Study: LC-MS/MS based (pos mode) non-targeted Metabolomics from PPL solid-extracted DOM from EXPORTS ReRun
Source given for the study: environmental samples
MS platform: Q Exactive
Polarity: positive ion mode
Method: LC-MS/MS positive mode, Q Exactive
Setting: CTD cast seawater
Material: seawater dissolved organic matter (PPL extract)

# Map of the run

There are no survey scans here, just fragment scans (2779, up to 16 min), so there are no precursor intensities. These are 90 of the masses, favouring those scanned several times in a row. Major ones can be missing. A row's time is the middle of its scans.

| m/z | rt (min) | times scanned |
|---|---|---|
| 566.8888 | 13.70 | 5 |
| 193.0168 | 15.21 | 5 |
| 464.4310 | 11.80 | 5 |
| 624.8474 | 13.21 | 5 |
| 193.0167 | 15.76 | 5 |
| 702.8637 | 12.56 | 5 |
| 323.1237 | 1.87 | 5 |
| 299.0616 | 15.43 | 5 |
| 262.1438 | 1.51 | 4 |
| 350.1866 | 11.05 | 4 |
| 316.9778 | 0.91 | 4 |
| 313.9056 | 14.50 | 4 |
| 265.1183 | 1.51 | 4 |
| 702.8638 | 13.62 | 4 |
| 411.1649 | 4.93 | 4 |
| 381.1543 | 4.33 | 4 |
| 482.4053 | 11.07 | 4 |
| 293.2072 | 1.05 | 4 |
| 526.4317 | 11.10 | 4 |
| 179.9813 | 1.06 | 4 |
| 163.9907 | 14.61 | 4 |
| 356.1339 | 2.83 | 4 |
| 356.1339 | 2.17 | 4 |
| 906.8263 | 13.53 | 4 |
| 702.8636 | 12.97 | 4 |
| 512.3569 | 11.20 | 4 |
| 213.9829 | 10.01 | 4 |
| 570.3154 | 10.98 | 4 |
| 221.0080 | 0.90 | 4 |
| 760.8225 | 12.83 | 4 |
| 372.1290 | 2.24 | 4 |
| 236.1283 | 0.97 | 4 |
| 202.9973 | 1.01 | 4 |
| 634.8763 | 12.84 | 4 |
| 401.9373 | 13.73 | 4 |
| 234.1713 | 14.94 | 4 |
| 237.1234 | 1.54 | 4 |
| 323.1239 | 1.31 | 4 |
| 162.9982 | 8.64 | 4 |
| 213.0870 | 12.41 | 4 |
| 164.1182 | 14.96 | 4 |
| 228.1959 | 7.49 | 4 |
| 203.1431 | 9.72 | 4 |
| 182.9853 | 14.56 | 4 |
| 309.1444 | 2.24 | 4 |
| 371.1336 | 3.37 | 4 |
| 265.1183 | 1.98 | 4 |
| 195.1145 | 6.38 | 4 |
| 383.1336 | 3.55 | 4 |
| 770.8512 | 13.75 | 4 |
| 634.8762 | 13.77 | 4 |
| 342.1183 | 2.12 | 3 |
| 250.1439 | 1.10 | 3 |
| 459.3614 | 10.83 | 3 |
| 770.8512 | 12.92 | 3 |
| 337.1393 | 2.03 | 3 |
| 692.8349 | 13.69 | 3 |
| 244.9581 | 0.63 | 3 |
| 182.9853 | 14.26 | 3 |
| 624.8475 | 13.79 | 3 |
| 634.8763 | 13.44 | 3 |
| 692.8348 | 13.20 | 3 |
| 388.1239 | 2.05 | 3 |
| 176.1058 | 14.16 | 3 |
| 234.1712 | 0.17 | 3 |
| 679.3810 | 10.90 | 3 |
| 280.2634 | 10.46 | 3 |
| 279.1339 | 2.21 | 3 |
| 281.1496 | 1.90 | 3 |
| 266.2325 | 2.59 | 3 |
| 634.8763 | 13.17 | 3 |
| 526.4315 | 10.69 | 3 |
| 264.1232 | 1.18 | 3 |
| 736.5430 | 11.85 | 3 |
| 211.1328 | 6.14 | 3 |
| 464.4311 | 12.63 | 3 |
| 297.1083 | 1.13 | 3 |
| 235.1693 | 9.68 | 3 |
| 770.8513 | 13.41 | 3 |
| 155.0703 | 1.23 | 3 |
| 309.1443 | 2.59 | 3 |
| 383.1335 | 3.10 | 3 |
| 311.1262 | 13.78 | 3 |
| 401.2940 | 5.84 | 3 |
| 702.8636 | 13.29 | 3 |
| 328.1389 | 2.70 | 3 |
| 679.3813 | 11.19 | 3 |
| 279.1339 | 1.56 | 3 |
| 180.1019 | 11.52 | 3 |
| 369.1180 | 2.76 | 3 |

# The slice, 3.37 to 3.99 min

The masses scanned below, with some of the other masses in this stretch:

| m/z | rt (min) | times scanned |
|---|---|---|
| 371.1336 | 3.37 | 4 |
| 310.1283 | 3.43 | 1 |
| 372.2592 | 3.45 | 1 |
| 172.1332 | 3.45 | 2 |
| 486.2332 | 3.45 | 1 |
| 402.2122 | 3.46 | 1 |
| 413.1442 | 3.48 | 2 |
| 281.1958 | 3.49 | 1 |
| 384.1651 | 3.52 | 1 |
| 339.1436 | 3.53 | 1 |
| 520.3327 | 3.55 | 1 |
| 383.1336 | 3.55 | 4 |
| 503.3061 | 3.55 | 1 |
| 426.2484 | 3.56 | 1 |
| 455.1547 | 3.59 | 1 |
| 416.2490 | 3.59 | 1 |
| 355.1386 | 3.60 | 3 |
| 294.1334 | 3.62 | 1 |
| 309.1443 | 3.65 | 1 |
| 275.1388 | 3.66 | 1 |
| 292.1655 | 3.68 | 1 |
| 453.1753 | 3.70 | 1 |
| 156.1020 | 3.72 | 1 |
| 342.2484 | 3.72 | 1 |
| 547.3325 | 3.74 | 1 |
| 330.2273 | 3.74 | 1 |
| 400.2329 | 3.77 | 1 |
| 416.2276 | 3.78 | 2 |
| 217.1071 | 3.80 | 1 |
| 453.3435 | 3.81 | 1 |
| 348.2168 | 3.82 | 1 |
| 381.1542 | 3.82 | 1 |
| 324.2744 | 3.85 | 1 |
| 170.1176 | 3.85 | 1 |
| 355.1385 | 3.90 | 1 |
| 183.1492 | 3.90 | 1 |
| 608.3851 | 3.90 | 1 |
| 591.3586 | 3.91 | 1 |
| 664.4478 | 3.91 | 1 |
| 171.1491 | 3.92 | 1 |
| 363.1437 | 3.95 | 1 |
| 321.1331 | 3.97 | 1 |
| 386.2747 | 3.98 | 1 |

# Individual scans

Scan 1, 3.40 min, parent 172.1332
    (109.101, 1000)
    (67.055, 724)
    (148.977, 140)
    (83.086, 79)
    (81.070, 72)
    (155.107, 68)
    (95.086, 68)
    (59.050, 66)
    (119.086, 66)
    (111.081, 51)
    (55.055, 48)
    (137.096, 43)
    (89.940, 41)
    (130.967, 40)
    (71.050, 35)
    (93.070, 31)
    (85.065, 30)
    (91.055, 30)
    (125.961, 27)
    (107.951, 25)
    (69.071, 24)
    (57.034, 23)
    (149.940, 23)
Ion C9H18NO2+, likely [M+NH4]+ of C9H14O2; structure open.
Peak assignments:
55.055: C4H7+
59.050: C3H7O+
67.055: C5H7+
81.070: C6H9+ loss of C3H9NO2
83.086: C6H11+ loss of C3H7NO2
95.086: C7H11+ loss of C2H7NO2
109.101: C8H13+ loss of CH5NO2
111.081: C7H11O+ loss of C2H7NO
119.086: C9H11+ loss of 2 H2O + NH3
137.096: C9H13O+ loss of H2O + NH3
155.107: C9H15O2+ loss of NH3

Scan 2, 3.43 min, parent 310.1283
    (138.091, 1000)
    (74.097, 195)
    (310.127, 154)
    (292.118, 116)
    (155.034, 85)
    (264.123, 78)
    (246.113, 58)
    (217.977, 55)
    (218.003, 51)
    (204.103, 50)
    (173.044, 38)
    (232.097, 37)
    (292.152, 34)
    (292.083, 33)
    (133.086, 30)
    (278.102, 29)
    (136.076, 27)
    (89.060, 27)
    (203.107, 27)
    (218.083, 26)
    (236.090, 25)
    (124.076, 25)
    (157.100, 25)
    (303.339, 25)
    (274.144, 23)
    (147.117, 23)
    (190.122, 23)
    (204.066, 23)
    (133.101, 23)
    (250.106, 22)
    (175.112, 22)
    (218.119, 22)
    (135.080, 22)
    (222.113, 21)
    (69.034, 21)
Ion formula C15H20NO6+; adduct and structure open.
Peak assignments:
74.097: C4H12N+
138.091: C8H12NO+
155.034: C7H7O4+
204.103: C12H14NO2+
246.113: C14H16NO3+ loss of CH2O2 + H2O
264.123: C14H18NO4+ loss of CH2O2
292.118: C15H18NO5+ loss of H2O
310.127: C15H20NO6+ precursor

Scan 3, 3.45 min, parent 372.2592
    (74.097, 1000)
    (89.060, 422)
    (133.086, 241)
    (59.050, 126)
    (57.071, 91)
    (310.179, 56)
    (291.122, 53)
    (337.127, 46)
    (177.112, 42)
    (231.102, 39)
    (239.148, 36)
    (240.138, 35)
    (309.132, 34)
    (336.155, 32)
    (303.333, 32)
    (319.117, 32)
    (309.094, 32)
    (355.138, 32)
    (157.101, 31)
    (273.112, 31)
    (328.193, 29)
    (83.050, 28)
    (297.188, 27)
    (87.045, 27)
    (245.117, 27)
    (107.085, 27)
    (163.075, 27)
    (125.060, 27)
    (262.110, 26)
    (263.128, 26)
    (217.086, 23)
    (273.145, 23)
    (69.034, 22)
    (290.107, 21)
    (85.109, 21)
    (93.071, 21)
Best ion formula, uncertain: C16H38NO8+.
Peak assignments:
57.071: C4H9+
59.050: C3H7O+
89.060: C4H9O2+
133.086: C6H13O3+
177.112: C8H17O4+

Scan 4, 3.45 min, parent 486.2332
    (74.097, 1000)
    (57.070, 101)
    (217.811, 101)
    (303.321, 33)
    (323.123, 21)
Fragments with one fitting formula: 74.097 C4H12N+, 57.070 C4H9+. Tentative formulas, best first: C23H36NO10+, score 0.49.

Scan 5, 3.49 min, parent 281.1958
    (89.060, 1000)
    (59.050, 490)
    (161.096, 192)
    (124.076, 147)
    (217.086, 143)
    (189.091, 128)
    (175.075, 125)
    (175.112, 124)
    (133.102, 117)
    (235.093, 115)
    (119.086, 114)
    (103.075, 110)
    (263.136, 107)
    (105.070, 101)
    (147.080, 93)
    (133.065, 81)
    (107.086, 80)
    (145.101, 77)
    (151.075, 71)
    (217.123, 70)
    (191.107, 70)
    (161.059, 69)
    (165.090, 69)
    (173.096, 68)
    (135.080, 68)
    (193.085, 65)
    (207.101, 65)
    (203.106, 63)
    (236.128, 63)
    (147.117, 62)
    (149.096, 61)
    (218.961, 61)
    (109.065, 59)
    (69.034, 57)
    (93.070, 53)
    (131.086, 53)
Ion C13H29O6+, likely [M+H]+ of C13H28O6; structure open.
Peak assignments:
59.050: C3H7O+
69.034: C4H5O+
89.060: C4H9O2+
93.070: C7H9+
103.075: C5H11O2+
105.070: C8H9+
107.086: C8H11+
109.065: C7H9O+
119.086: C9H11+
131.086: C10H11+
133.065: C9H9O+
133.102: C10H13+
135.080: C9H11O+
145.101: C11H13+
147.080: C10H11O+
147.117: C11H15+
149.096: C10H13O+
151.075: C9H11O2+

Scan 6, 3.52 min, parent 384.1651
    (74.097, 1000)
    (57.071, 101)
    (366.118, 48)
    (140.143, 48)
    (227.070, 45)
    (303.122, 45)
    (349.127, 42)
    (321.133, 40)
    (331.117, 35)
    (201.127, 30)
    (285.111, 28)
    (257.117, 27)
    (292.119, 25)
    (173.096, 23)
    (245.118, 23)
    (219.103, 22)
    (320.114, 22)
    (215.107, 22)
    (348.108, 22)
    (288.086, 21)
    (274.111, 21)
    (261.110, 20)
Ion formula C18H26NO8+; adduct and structure open.
Peak assignments:
57.071: C4H9+
321.133: C17H21O6+ loss of CH5NO2

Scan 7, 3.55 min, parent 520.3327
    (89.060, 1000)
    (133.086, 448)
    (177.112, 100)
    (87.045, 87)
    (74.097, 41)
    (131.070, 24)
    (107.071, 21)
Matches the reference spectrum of undecaethylene glycol. Formula C22H46O12, ion [M+NH4]+, structure OCCOCCOCCOCCOCCOCCOCCOCCOCCOCCOCCO. (Organic oxygen compounds / Organooxygen compounds).
Peak assignments:
87.045: C4H7O2+
89.060: C4H9O2+
131.070: C6H11O3+
133.086: C6H13O3+
177.112: C8H17O4+

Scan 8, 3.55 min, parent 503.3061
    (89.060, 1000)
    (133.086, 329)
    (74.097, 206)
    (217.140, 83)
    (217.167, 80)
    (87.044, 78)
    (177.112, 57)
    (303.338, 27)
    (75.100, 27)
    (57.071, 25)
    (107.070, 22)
Comes out with scan 7, and together they fit one molecule, C22H46O12, as [M+NH4]+ there and [M+H]+ here. Likely undecaethylene glycol, OCCOCCOCCOCCOCCOCCOCCOCCOCCOCCOCCO (C22H46O12, [M+H]+). Likely class: Organooxygen compounds.
Peak assignments:
87.044: C4H7O2+
89.060: C4H9O2+
133.086: C6H13O3+
177.112: C8H17O4+
Candidates for C22H46O12 [M+H]+, with the chance of each:
0.84 undecaethylene glycol, OCCOCCOCCOCCOCCOCCOCCOCCOCCOCCOCCO
0.16 other

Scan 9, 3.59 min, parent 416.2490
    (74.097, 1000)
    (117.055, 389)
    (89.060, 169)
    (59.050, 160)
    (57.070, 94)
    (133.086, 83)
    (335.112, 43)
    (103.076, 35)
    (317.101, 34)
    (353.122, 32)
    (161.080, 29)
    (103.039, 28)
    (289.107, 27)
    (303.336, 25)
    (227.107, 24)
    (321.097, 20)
Ion formula C17H38NO10+; adduct and structure open. Likely class: Carboxylic acids and derivatives.
Peak assignments:
57.070: C4H9+
59.050: C3H7O+
89.060: C4H9O2+
117.055: C5H9O3+
133.086: C6H13O3+

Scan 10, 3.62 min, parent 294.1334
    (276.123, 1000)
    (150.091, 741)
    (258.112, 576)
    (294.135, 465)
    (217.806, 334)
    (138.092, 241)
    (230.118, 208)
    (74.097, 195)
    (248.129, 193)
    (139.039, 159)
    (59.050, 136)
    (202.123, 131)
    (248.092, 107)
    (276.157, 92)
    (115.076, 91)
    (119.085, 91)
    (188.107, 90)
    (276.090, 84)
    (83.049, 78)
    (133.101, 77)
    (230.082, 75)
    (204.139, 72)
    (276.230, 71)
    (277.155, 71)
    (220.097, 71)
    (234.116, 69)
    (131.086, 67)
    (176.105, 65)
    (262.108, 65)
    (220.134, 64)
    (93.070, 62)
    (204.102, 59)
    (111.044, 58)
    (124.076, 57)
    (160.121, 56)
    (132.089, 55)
Ion C15H20NO5+, likely [M+H]+ of C15H19NO5; structure open.
Peak assignments:
59.050: C3H7O+
74.097: C4H12N+
83.049: C5H7O+
93.070: C7H9+
111.044: C6H7O2+
115.076: C6H11O2+
119.085: C9H11+
124.076: C7H10NO+
131.086: C10H11+
133.101: C10H13+
138.092: C8H12NO+
139.039: C7H7O3+
150.091: C9H12NO+
188.107: C12H14NO+
202.123: C13H16NO+ loss of C2H4O4
204.102: C12H14NO2+ loss of C3H6O3
204.139: C13H18NO+ loss of C2H2O4
220.097: C12H14NO3+ loss of C3H6O2
220.134: C13H18NO2+ loss of C2H2O3
230.082: C13H12NO3+
230.118: C14H16NO2+ loss of CH2O2 + H2O
248.092: C13H14NO4+ loss of C2H6O
248.129: C14H18NO3+ loss of CH2O2
258.112: C15H16NO3+ loss of 2 H2O
262.108: C14H16NO4+ loss of CH4O
276.123: C15H18NO4+ loss of H2O
294.135: C15H20NO5+ precursor

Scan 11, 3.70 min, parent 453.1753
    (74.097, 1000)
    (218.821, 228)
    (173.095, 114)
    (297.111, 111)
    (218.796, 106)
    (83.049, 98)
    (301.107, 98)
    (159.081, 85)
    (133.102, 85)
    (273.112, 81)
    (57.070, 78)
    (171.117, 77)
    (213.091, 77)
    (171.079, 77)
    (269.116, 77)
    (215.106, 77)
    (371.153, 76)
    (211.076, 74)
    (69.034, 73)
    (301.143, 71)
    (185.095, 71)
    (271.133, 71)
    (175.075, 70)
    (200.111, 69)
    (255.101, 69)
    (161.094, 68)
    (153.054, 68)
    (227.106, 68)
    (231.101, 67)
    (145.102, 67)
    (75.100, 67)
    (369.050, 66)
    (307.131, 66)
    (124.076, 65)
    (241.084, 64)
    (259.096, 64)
Fragments with one fitting formula: 171.117 C13H15+, 145.102 C11H13+, 133.102 C10H13+, 124.076 C7H10NO+, 83.049 C5H7O+, 74.097 C4H12N+, 69.034 C4H5O+, 57.070 C4H9+.

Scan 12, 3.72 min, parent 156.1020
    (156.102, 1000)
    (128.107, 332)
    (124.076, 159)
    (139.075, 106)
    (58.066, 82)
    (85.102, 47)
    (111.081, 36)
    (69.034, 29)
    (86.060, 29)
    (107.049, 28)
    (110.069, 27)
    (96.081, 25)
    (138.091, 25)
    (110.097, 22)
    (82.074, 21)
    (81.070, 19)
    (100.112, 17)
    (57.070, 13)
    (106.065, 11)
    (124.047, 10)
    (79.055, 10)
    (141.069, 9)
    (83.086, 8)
Ion formula C8H14NO2+; adduct and structure open.
Peak assignments:
58.066: C3H8N+ loss of C5H6O2
69.034: C4H5O+ loss of C4H9NO
81.070: C6H9+ loss of C2H5NO2
85.102: C6H13+ loss of C2HNO2
86.060: C4H8NO+ loss of C4H6O
96.081: C6H10N+ loss of C2H4O2
100.112: C6H14N+ loss of C2O2
107.049: C7H7O+
110.097: C7H12N+ loss of CH2O2
111.081: C7H11O+ loss of CH3NO
124.076: C7H10NO+ loss of CH4O
128.107: C7H14NO+ loss of CO
138.091: C8H12NO+ loss of H2O
139.075: C8H11O2+ loss of NH3
156.102: C8H14NO2+ precursor

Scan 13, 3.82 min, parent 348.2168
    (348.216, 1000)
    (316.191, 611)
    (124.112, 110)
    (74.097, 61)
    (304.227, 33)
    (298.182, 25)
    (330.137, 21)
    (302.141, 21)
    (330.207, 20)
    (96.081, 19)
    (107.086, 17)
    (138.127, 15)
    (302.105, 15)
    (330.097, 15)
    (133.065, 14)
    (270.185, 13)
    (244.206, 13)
Ion C20H30NO4+, likely [M+H]+ of C20H29NO4; structure open.
Peak assignments:
74.097: C4H12N+
124.112: C8H14N+
298.182: C19H24NO2+
304.227: C19H30NO2+ loss of CO2
316.191: C19H26NO3+ loss of CH4O
348.216: C20H30NO4+ precursor

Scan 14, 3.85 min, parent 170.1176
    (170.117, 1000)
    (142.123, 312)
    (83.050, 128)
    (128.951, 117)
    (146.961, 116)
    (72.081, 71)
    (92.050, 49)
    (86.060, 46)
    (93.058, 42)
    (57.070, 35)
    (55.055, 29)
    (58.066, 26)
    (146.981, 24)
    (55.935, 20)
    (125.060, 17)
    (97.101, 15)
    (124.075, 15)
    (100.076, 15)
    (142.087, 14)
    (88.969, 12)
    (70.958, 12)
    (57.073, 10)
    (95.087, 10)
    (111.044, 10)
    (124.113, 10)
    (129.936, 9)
Ion formula C9H16NO2+; adduct and structure open.
Peak assignments:
55.055: C4H7+
57.070: C4H9+
58.066: C3H8N+
72.081: C4H10N+ loss of C5H6O2
83.050: C5H7O+ loss of C4H9NO
86.060: C4H8NO+ loss of C5H8O
92.050: C6H6N+
93.058: C6H7N+•
97.101: C7H13+ loss of C2H3NO2
100.076: C5H10NO+ loss of C4H6O
124.075: C7H10NO+ loss of C2H6O
125.060: C7H9O2+ loss of C2H7N
142.087: C7H12NO2+ loss of C2H4
142.123: C8H16NO+ loss of CO
170.117: C9H16NO2+ precursor

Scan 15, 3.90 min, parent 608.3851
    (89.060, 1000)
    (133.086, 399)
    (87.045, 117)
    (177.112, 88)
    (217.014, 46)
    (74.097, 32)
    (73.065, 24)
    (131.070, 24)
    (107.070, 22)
HO-PEG13-OH, OCCOCCOCCOCCOCCOCCOCCOCCOCCOCCOCCOCCOCCO; C26H54O14, [M+NH4]+. No standard was run. Likely class: Organooxygen compounds.
Peak assignments:
87.045: C4H7O2+
89.060: C4H9O2+
133.086: C6H13O3+
177.112: C8H17O4+
Candidates for C26H54O14 [M+NH4]+, with the chance of each:
0.97 HO-PEG13-OH, OCCOCCOCCOCCOCCOCCOCCOCCOCCOCCOCCOCCOCCO
0.03 other

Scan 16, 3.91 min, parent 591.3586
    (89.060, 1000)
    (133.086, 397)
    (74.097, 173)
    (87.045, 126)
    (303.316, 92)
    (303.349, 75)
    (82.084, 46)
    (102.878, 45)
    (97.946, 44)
Elutes with scan 15, and together they fit one molecule, C26H54O14, as [M+NH4]+ there and [M+H]+ here. HO-PEG13-OH, OCCOCCOCCOCCOCCOCCOCCOCCOCCOCCOCCOCCOCCO; C26H54O14, [M+H]+. No standard was run. Likely class: Organooxygen compounds.
Peak assignments:
87.045: C4H7O2+
89.060: C4H9O2+
133.086: C6H13O3+
Candidates for C26H54O14 [M+H]+, with the chance of each:
0.93 HO-PEG13-OH, OCCOCCOCCOCCOCCOCCOCCOCCOCCOCCOCCOCCOCCO
0.07 other

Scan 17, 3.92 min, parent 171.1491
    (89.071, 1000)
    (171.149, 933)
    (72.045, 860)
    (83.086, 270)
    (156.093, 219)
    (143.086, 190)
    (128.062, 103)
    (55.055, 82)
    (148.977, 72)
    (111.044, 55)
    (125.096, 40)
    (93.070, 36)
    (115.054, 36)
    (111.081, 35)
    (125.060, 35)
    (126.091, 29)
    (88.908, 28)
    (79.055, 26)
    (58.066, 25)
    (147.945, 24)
Tentatively 3-Cyclohexyl-1,1-dimethylurea, CN(C)C(=O)NC1CCCCC1 (C9H18N2O, [M+H]+).
Peak assignments:
55.055: C4H7+
72.045: C3H6NO+ loss of C6H13N
83.086: C6H11+ loss of C3H8N2O
89.071: C3H9N2O+ loss of C6H10
125.096: C8H13O+ loss of CH6N2
171.149: C9H19N2O+ precursor
Candidates for C9H18N2O [M+H]+, with the chance of each:
0.54 3-Cyclohexyl-1,1-dimethylurea, CN(C)C(=O)NC1CCCCC1
0.46 other

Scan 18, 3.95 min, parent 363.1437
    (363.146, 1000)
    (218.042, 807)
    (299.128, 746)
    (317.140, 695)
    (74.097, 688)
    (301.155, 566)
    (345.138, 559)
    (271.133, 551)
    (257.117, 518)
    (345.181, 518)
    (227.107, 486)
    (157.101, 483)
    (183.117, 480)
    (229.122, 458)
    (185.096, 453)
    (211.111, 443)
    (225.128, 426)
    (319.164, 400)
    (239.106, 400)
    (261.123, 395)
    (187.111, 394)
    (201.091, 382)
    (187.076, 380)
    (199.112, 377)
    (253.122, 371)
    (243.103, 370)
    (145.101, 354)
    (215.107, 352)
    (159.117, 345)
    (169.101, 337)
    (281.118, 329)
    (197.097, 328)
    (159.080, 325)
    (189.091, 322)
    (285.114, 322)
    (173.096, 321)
Ion C19H23O7+, likely [M+H]+ of C19H22O7; structure open.
Peak assignments:
145.101: C11H13+
157.101: C12H13+
159.080: C11H11O+
159.117: C12H15+
169.101: C13H13+
173.096: C12H13O+
183.117: C14H15+
185.096: C13H13O+
187.076: C12H11O2+
187.111: C13H15O+
189.091: C12H13O2+
197.097: C14H13O+
199.112: C14H15O+
201.091: C13H13O2+
211.111: C15H15O+
215.107: C14H15O2+
218.042: C8H10O7+•
225.128: C16H17O+
227.107: C15H15O2+
229.122: C15H17O2+
239.106: C16H15O2+
253.122: C17H17O2+
257.117: C16H17O3+
271.133: C17H19O3+ loss of C2H4O4
281.118: C18H17O3+
299.128: C18H19O4+ loss of CH2O2 + H2O
317.140: C18H21O5+ loss of CH2O2
363.146: C19H23O7+ precursor
Candidates for C19H22O7 [M+H]+, with the chance of each:
0.12 Nagilactone C, CC(C)c1oc(=O)cc2c1C(O)C1OC(=O)C3(C)C(O)C4OC4C2(C)C13
0.88 other

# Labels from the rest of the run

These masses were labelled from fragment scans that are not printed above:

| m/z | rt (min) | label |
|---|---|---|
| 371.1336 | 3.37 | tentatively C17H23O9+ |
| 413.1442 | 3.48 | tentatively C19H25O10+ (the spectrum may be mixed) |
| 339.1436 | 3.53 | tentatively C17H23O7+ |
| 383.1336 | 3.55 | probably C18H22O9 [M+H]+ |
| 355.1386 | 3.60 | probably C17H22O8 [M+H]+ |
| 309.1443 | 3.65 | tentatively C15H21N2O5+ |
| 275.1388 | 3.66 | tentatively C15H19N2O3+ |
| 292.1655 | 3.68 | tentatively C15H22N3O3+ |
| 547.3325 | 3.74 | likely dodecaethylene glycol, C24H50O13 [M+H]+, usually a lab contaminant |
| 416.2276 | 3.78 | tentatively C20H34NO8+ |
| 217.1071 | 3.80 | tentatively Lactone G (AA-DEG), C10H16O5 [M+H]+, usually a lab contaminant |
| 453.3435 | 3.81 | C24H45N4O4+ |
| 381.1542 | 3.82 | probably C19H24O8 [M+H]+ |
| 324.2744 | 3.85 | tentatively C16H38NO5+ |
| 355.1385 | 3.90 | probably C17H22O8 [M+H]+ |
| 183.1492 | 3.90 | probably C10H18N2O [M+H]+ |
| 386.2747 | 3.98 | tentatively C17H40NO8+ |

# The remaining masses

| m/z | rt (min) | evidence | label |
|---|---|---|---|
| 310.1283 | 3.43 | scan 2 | C15H20NO6+ |
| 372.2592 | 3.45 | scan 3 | tentatively C16H38NO8+ |
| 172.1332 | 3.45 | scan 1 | probably C9H14O2 [M+NH4]+ |
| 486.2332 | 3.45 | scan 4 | unlabelled |
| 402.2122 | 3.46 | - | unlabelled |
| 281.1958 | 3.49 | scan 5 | probably C13H28O6 [M+H]+ |
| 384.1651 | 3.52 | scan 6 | C18H26NO8+ |
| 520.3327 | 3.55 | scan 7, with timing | probably [M+NH4]+ of the molecule that gives 503.3061 (likely undecaethylene glycol), usually a lab contaminant |
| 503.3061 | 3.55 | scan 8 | likely undecaethylene glycol, C22H46O12 [M+H]+, usually a lab contaminant |
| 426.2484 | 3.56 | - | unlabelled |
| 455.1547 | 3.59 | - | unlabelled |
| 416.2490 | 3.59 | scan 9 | C17H38NO10+ |
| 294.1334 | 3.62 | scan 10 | probably C15H19NO5 [M+H]+ |
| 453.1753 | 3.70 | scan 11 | unlabelled |
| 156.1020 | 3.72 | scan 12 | C8H14NO2+ |
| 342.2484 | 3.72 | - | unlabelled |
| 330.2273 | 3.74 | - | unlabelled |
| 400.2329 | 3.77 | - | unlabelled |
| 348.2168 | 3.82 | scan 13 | probably C20H29NO4 [M+H]+ |
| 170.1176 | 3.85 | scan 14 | C9H16NO2+ |
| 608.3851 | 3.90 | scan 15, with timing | probably [M+NH4]+ of the molecule that gives 591.3586 (HO-PEG13-OH), usually a lab contaminant |
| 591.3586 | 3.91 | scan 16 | HO-PEG13-OH, C26H54O14 [M+H]+, usually a lab contaminant |
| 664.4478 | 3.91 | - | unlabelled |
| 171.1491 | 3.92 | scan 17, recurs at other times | tentatively 3-Cyclohexyl-1,1-dimethylurea, C9H18N2O [M+H]+ (perhaps background, or a peak's tail) |
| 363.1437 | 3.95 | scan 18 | probably C19H22O7 [M+H]+ |
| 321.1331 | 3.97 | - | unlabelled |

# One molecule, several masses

- At 3.55 min, 2 masses probably come from one molecule, likely undecaethylene glycol (C22H46O12), usually a lab contaminant: 503.3061 [M+H]+ and 520.3327 [M+NH4]+.
- At 3.91 min, 2 masses probably come from one molecule, HO-PEG13-OH (C26H54O14), usually a lab contaminant: 591.3586 [M+H]+ and 608.3851 [M+NH4]+.